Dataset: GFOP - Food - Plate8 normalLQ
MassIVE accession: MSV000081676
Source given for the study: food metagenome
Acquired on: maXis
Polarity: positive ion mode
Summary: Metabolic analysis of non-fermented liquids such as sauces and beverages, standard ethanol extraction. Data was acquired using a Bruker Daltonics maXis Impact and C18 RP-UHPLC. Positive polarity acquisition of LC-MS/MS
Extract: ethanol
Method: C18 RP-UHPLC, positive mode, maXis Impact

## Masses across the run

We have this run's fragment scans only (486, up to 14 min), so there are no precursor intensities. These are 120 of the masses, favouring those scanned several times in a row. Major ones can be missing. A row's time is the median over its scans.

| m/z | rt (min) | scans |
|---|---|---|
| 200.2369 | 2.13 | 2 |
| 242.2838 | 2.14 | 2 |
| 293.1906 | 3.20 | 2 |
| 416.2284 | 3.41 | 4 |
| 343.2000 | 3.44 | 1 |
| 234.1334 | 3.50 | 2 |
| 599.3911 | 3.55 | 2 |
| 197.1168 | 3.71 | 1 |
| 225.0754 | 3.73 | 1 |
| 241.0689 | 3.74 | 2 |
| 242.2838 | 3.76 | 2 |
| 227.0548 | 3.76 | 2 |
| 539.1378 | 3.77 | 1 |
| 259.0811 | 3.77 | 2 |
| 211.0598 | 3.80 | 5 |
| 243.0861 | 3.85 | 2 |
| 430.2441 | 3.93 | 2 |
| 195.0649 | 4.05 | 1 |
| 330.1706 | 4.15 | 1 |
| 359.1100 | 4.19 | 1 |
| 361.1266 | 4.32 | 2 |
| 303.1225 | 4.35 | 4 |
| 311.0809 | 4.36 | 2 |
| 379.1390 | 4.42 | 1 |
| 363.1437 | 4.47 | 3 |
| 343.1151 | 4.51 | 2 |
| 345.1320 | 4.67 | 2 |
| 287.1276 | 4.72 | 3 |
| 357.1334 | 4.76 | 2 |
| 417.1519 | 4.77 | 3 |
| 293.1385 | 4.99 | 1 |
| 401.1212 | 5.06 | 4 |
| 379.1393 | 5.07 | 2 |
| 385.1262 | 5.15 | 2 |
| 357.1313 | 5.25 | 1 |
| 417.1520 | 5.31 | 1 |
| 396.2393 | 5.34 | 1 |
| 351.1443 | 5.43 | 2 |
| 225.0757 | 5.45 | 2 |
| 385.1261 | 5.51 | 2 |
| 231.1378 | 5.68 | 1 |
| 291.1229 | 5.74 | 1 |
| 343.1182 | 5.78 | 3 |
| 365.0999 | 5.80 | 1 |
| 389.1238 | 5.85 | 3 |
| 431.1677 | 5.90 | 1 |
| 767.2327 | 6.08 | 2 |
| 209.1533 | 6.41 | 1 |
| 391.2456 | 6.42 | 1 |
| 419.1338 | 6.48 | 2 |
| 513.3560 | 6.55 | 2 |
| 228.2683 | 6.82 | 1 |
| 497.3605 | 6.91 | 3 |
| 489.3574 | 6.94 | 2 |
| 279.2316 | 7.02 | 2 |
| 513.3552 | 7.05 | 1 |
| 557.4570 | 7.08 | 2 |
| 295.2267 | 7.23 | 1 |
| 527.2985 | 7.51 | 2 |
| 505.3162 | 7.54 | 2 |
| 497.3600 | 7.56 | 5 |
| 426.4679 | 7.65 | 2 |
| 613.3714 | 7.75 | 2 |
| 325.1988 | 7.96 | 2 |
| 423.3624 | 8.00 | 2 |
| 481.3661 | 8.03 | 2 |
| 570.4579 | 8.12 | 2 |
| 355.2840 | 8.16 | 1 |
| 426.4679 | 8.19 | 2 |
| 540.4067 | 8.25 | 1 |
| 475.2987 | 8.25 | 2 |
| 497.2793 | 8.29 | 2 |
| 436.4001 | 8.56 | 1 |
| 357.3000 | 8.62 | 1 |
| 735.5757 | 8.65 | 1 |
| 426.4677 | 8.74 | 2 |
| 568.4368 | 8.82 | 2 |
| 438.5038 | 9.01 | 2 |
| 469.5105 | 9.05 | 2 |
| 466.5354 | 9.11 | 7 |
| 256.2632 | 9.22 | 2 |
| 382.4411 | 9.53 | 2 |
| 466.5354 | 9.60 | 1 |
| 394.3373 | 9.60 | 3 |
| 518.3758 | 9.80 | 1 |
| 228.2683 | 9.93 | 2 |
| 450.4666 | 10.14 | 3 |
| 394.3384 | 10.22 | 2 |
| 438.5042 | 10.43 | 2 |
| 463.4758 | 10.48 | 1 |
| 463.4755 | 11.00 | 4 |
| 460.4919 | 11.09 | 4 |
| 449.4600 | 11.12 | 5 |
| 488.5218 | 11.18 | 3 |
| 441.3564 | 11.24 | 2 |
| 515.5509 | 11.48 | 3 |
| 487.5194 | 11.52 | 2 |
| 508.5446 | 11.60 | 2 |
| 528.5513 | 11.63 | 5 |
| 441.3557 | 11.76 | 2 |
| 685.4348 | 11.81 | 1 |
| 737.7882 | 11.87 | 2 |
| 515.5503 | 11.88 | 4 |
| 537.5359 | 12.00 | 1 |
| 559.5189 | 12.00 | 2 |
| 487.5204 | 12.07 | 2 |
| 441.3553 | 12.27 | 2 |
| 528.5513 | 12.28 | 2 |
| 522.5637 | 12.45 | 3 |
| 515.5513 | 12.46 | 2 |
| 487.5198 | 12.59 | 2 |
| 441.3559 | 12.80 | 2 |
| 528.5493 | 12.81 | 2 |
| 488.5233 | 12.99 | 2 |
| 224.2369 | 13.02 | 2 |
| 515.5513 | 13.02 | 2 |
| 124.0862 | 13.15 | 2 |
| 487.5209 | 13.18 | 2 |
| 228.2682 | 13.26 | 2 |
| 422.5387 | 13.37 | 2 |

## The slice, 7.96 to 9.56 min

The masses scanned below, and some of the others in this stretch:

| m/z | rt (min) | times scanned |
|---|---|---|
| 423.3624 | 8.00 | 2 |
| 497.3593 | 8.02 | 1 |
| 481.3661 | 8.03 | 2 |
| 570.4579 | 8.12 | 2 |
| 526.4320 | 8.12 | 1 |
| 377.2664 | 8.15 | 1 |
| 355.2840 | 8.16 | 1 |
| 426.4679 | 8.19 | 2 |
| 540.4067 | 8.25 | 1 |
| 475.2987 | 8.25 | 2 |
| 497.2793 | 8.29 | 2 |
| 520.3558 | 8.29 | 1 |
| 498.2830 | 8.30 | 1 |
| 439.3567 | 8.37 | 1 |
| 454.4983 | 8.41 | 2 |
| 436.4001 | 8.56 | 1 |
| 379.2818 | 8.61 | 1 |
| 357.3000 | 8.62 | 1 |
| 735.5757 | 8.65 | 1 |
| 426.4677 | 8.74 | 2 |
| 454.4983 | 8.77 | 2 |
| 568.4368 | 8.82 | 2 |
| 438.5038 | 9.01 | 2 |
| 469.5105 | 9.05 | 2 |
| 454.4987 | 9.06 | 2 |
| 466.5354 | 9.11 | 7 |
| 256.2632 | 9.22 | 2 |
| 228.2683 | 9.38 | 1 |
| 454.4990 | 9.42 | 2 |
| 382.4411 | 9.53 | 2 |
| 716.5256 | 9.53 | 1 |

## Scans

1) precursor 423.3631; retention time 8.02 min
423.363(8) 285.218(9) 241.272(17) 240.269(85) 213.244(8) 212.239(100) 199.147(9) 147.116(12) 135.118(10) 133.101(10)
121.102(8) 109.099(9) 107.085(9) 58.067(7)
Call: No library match. Formula: undetermined. By mass alone: 147.116 C11H15+, 133.101 C10H13+, 107.085 C8H11+.

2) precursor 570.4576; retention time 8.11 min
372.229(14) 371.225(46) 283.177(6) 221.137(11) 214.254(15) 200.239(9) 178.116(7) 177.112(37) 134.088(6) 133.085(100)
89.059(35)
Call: Likely formula C29H60O9 ([M+NH4]+, ion C29H64NO9+). Class: Organooxygen compounds.
Annotated peaks: 371.225: C16H35O9+; 221.137: C10H21O5+; 177.112: C8H17O4+; 133.085: C6H13O3+; 89.059: C4H9O2+
Possible structures for C29H60O9 [M+NH4]+ (probability): CCCCCCCCCCCC(C)OCCOCCOCCOCCOCCOCCOCCOCCO 0.26; CCCCCCCCCCCCCOCCOCCOCCOCCOCCOCCOCCOCCO 0.14; CCCCCCCCCCC(CC)OCCOCCOCCOCCOCCOCCOCCOCCO (in silico) 0.04; CCCCCCC(CCCCCC)OCCOCCOCCOCCOCCOCCOCCOCCO (in silico) 0.03; other 0.53

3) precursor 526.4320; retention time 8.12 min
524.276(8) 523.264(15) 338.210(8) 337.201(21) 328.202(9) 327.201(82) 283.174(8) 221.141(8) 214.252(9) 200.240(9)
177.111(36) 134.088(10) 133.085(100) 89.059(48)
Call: Likely formula C27H56O8 ([M+NH4]+, ion C27H60NO8+).
Annotated peaks: 327.201: C14H31O8+; 283.174: C12H27O7+; 214.252: C14H32N+
Possible structures for C27H56O8 [M+NH4]+ (probability): CCCCCCCCCCCCCOCCOCCOCCOCCOCCOCCOCCO 0.19; CCCCCCCCCCCC(C)OCCOCCOCCOCCOCCOCCOCCO (in silico) 0.10; other 0.71

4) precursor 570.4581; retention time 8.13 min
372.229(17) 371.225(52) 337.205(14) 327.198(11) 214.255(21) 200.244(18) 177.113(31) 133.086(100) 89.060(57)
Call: Likely formula C29H60O9 ([M+NH4]+, ion C29H64NO9+). A better scan would help confirm this.
Annotated peaks: 371.225: C16H35O9+; 133.086: C6H13O3+; 89.060: C4H9O2+
Possible structures for C29H60O9 [M+NH4]+ (probability): CCCCCCCCCCCC(C)OCCOCCOCCOCCOCCOCCOCCOCCO 0.22; CCCCCCCCCCCCCOCCOCCOCCOCCOCCOCCOCCOCCO 0.15; other 0.63

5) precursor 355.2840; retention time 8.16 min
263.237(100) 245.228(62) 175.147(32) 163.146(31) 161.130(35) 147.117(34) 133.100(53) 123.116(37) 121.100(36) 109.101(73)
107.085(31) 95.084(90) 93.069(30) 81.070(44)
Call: The ion is C21H39O4+.
Annotated peaks: 175.147: C13H19+; 147.117: C11H15+; 133.100: C10H13+; 123.116: C9H15+; 121.100: C9H13+; 109.101: C8H13+; 107.085: C8H11+; 95.084: C7H11+; 93.069: C7H9+; 81.070: C6H9+

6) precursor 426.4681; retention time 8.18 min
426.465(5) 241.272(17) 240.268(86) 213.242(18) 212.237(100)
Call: The ion is C28H60NO+.
Annotated peaks: 426.465: C28H60NO+ (precursor); 240.268: C16H34N+; 212.237: C14H30N+

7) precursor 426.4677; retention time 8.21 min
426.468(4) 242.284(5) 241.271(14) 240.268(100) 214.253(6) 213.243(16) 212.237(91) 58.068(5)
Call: The ion is C28H60NO+.
Annotated peaks: 242.284: C16H36N+; 240.268: C16H34N+; 214.253: C14H32N+; 212.237: C14H30N+

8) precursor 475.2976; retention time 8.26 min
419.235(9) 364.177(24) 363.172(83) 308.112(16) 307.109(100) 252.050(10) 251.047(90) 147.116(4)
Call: Likely formula C28H43O4P ([M+H]+, ion C28H44O4P+).
Annotated peaks: 307.109: C16H20O4P+; 251.047: C12H12O4P+; 147.116: C11H15+

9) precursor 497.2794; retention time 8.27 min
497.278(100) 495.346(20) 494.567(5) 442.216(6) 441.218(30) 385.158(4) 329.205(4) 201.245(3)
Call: Comes out with scan 8, and the two masses fit one molecule, C28H43O4P, as [M+H]+ there and [M+Na]+ here. The ion is then C28H43NaO4P+.

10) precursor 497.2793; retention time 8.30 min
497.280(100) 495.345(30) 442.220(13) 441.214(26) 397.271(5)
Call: Elutes with scan 8, and the two masses fit one molecule, C28H43O4P, as [M+H]+ there and [M+Na]+ here. The ion is then C28H43NaO4P+.

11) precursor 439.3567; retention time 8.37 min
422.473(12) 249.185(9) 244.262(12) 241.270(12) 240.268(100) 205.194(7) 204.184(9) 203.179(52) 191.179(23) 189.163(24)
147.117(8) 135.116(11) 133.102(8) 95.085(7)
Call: The ion is C30H47O2+.

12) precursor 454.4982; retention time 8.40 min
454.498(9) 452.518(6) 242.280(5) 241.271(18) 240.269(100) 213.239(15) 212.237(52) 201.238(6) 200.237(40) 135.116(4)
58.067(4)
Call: Ion formula probably C30H64NO+.
Annotated peaks: 454.498: C30H64NO+ (precursor); 240.269: C16H34N+; 212.237: C14H30N+; 200.237: C13H30N+

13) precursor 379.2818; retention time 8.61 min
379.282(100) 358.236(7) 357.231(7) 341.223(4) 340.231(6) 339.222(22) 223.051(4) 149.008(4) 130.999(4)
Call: The ion is C21H40NaO4+. Another ion of the same compound would help confirm this.

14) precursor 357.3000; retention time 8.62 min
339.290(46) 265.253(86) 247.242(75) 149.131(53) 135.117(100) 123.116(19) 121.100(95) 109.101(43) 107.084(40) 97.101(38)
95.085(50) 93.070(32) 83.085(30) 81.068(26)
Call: [M+H]+ of MG 18:1, C21H40O4; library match, given at the level the spectrum supports. Double-bond position and branching are not determined. Class: monoacylglycerol.
Annotated peaks: 247.242: C18H31+; 149.131: C11H17+; 135.117: C10H15+; 123.116: C9H15+; 121.100: C9H13+; 109.101: C8H13+; 107.084: C8H11+; 97.101: C7H13+; 95.085: C7H11+; 93.070: C7H9+; 83.085: C6H11+

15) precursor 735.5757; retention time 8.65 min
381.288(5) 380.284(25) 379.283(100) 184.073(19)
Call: Appears at about the same time as scan 14, and the two masses fit one molecule, C21H40O4, as [M+H]+ there and [2M+Na]+ here. The ion is then C42H80NaO8+.
Annotated peaks: 379.283: C23H39O4+

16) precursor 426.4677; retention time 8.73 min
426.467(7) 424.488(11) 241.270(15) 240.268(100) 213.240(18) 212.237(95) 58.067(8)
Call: The ion is C28H60NO+.
Annotated peaks: 426.467: C28H60NO+ (precursor); 240.268: C16H34N+; 212.237: C14H30N+

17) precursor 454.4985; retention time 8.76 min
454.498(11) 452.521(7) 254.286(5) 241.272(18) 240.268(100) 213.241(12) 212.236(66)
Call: Ion formula probably C30H64NO+.
Annotated peaks: 454.498: C30H64NO+ (precursor); 240.268: C16H34N+; 212.236: C14H30N+

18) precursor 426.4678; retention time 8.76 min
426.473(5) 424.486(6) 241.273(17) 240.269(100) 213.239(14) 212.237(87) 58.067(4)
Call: The ion is C28H60NO+.
Annotated peaks: 240.269: C16H34N+; 212.237: C14H30N+

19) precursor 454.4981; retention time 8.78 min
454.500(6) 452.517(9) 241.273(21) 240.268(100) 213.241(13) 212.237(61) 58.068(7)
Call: Ion formula probably C30H64NO+.
Annotated peaks: 454.500: C30H64NO+ (precursor); 240.268: C16H34N+; 212.237: C14H30N+

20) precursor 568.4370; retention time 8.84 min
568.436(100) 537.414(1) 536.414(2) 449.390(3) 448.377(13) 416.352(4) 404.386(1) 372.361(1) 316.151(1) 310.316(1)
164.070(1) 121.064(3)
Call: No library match. Tentative formulas, best first: C36H58NO4+, score 0.81. If C36H58NO4+: assigned product ions: 448.377 C28H50NO3+, 416.352 C27H46NO2+, 404.386 C27H50NO+, 372.361 C26H46N+, 164.070 C9H10NO2+, 121.064 C8H9O+.

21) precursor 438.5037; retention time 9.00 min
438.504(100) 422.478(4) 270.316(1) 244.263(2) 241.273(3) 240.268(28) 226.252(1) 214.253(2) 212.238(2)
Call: Likely formula C30H64N ([M]+, ion C30H64N+). Class: Organonitrogen compounds.
Annotated peaks: 438.504: C30H64N+ (precursor); 240.268: C16H34N+; 226.252: C15H32N+; 214.253: C14H32N+
Possible structures for C30H64N [M]+ (probability): Dimethyl-ditetradecylammonium, CCCCCCCCCCCCCC[N+](C)(C)CCCCCCCCCCCCCC 0.06; dodecyl-hexadecyl-dimethylazanium, CCCCCCCCCCCCCCCC[N+](C)(C)CCCCCCCCCCCC 0.06; other 0.88

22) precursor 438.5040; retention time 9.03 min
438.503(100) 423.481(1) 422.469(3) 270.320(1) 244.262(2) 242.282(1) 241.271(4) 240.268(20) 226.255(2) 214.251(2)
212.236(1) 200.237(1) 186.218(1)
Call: Likely formula C30H64N ([M]+, ion C30H64N+). Class: Organonitrogen compounds.
Annotated peaks: 438.503: C30H64N+ (precursor); 422.469: C29H60N+; 242.282: C16H36N+; 240.268: C16H34N+; 212.236: C14H30N+; 200.237: C13H30N+
Possible structures for C30H64N [M]+ (probability): Dimethyl-ditetradecylammonium, CCCCCCCCCCCCCC[N+](C)(C)CCCCCCCCCCCCCC 0.06; dodecyl-hexadecyl-dimethylazanium, CCCCCCCCCCCCCCCC[N+](C)(C)CCCCCCCCCCCC 0.06; other 0.88

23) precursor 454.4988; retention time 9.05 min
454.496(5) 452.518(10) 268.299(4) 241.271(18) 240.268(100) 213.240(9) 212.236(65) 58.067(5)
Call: Ion formula probably C30H64NO+.
Annotated peaks: 454.496: C30H64NO+ (precursor); 268.299: C18H38N+; 240.268: C16H34N+; 212.236: C14H30N+

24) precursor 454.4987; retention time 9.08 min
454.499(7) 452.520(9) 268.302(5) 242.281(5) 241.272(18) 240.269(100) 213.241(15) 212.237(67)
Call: Ion formula probably C30H64NO+.
Annotated peaks: 454.499: C30H64NO+ (precursor); 240.269: C16H34N+; 212.237: C14H30N+

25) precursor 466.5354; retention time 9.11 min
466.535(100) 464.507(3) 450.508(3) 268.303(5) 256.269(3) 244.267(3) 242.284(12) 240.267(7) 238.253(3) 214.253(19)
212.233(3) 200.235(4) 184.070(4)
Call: The ion is C32H68N+. Class: Organonitrogen compounds.
Annotated peaks: 466.535: C32H68N+ (precursor); 242.284: C16H36N+; 240.267: C16H34N+; 214.253: C14H32N+

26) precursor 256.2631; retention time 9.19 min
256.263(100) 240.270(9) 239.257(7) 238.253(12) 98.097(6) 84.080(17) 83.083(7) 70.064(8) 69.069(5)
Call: Likely formula C16H33NO ([M+H]+, ion C16H34NO+). A better scan would help confirm this.
Annotated peaks: 256.263: C16H34NO+ (precursor); 238.253: C16H32N+; 84.080: C5H10N+; 70.064: C4H8N+

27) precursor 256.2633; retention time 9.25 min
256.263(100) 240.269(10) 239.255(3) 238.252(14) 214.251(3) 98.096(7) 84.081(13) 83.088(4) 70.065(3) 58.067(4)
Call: Likely formula C16H33NO ([M+H]+, ion C16H34NO+).
Annotated peaks: 256.263: C16H34NO+ (precursor); 238.252: C16H32N+; 98.096: C6H12N+; 84.081: C5H10N+; 70.065: C4H8N+

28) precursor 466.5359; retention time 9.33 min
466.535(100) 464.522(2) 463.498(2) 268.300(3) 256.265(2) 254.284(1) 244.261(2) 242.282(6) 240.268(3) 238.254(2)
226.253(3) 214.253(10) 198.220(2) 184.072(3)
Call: The ion is C32H68N+.

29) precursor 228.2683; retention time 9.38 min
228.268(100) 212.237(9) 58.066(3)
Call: The ion is C15H34N+. Class: Organonitrogen compounds.
Annotated peaks: 228.268: C15H34N+ (precursor); 212.237: C14H30N+

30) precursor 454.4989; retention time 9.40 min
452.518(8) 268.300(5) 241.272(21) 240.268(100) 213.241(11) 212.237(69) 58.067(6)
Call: Ion formula probably C30H64NO+.
Annotated peaks: 268.300: C18H38N+; 240.268: C16H34N+; 212.237: C14H30N+

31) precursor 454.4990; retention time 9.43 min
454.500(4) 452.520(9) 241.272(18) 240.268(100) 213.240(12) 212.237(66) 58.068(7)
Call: Ion formula probably C30H64NO+.
Annotated peaks: 454.500: C30H64NO+ (precursor); 240.268: C16H34N+; 212.237: C14H30N+

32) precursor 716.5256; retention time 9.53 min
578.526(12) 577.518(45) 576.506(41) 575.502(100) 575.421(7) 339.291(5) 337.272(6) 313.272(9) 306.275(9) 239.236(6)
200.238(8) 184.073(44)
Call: The ion is C39H75NO8P+. Class: Glycerophospholipids.
Annotated peaks: 577.518: C37H69O4+; 575.502: C37H67O4+; 337.272: C21H37O3+; 313.272: C19H37O3+; 239.236: C16H31O+; 184.073: C5H15NO4P+

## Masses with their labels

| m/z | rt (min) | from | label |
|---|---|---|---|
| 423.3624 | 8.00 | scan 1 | unassigned |
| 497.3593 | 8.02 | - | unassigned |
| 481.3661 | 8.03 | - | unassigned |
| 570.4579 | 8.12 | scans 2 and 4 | probably C29H60O9 [M+NH4]+ |
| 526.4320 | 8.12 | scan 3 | probably C27H56O8 [M+NH4]+ |
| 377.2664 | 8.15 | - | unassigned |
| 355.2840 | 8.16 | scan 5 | C21H39O4+ |
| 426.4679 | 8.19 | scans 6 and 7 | C28H60NO+ |
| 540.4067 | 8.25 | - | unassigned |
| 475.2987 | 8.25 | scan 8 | probably C28H43O4P [M+H]+ |
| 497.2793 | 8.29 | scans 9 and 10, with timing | probably [M+Na]+ of the molecule that gives 475.2987 (C28H43O4P) |
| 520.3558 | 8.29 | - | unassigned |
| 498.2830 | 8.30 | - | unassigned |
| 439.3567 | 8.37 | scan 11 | probably C30H47O2+ |
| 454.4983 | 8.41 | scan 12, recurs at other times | tentatively C30H64NO+ (perhaps background, or a peak's tail) |
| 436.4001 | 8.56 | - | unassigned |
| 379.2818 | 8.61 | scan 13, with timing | probably [M+Na]+ of the molecule that gives 357.3000 (putatively MG 18:1) |
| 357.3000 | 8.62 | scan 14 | putatively MG 18:1, C21H40O4 [M+H]+ |
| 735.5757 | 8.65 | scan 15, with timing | probably [2M+Na]+ of the molecule that gives 357.3000 (putatively MG 18:1) |
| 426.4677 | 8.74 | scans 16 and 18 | C28H60NO+ |
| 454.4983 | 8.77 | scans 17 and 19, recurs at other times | tentatively C30H64NO+ (perhaps background, or a peak's tail) |
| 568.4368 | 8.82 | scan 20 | unassigned |
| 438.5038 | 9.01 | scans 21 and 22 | probably C30H64N [M]+ |
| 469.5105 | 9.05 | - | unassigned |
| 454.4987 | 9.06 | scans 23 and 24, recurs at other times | tentatively C30H64NO+ (perhaps background, or a peak's tail) |
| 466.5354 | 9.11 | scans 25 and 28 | C32H68N+ |
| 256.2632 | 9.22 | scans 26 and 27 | probably C16H33NO [M+H]+ |
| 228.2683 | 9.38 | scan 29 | C15H34N+ |
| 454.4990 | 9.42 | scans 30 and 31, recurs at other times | tentatively C30H64NO+ (perhaps background, or a peak's tail) |
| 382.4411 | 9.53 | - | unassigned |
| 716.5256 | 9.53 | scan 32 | C39H75NO8P+ |

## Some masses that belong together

- At 8.25 min, 2 masses probably come from one molecule, C28H43O4P: 475.2987 [M+H]+ and 497.2793 [M+Na]+.
- At 8.62 min, 3 masses probably come from one molecule, putatively MG 18:1 (C21H40O4): 357.3000 [M+H]+, 379.2818 [M+Na]+ and 735.5757 [2M+Na]+.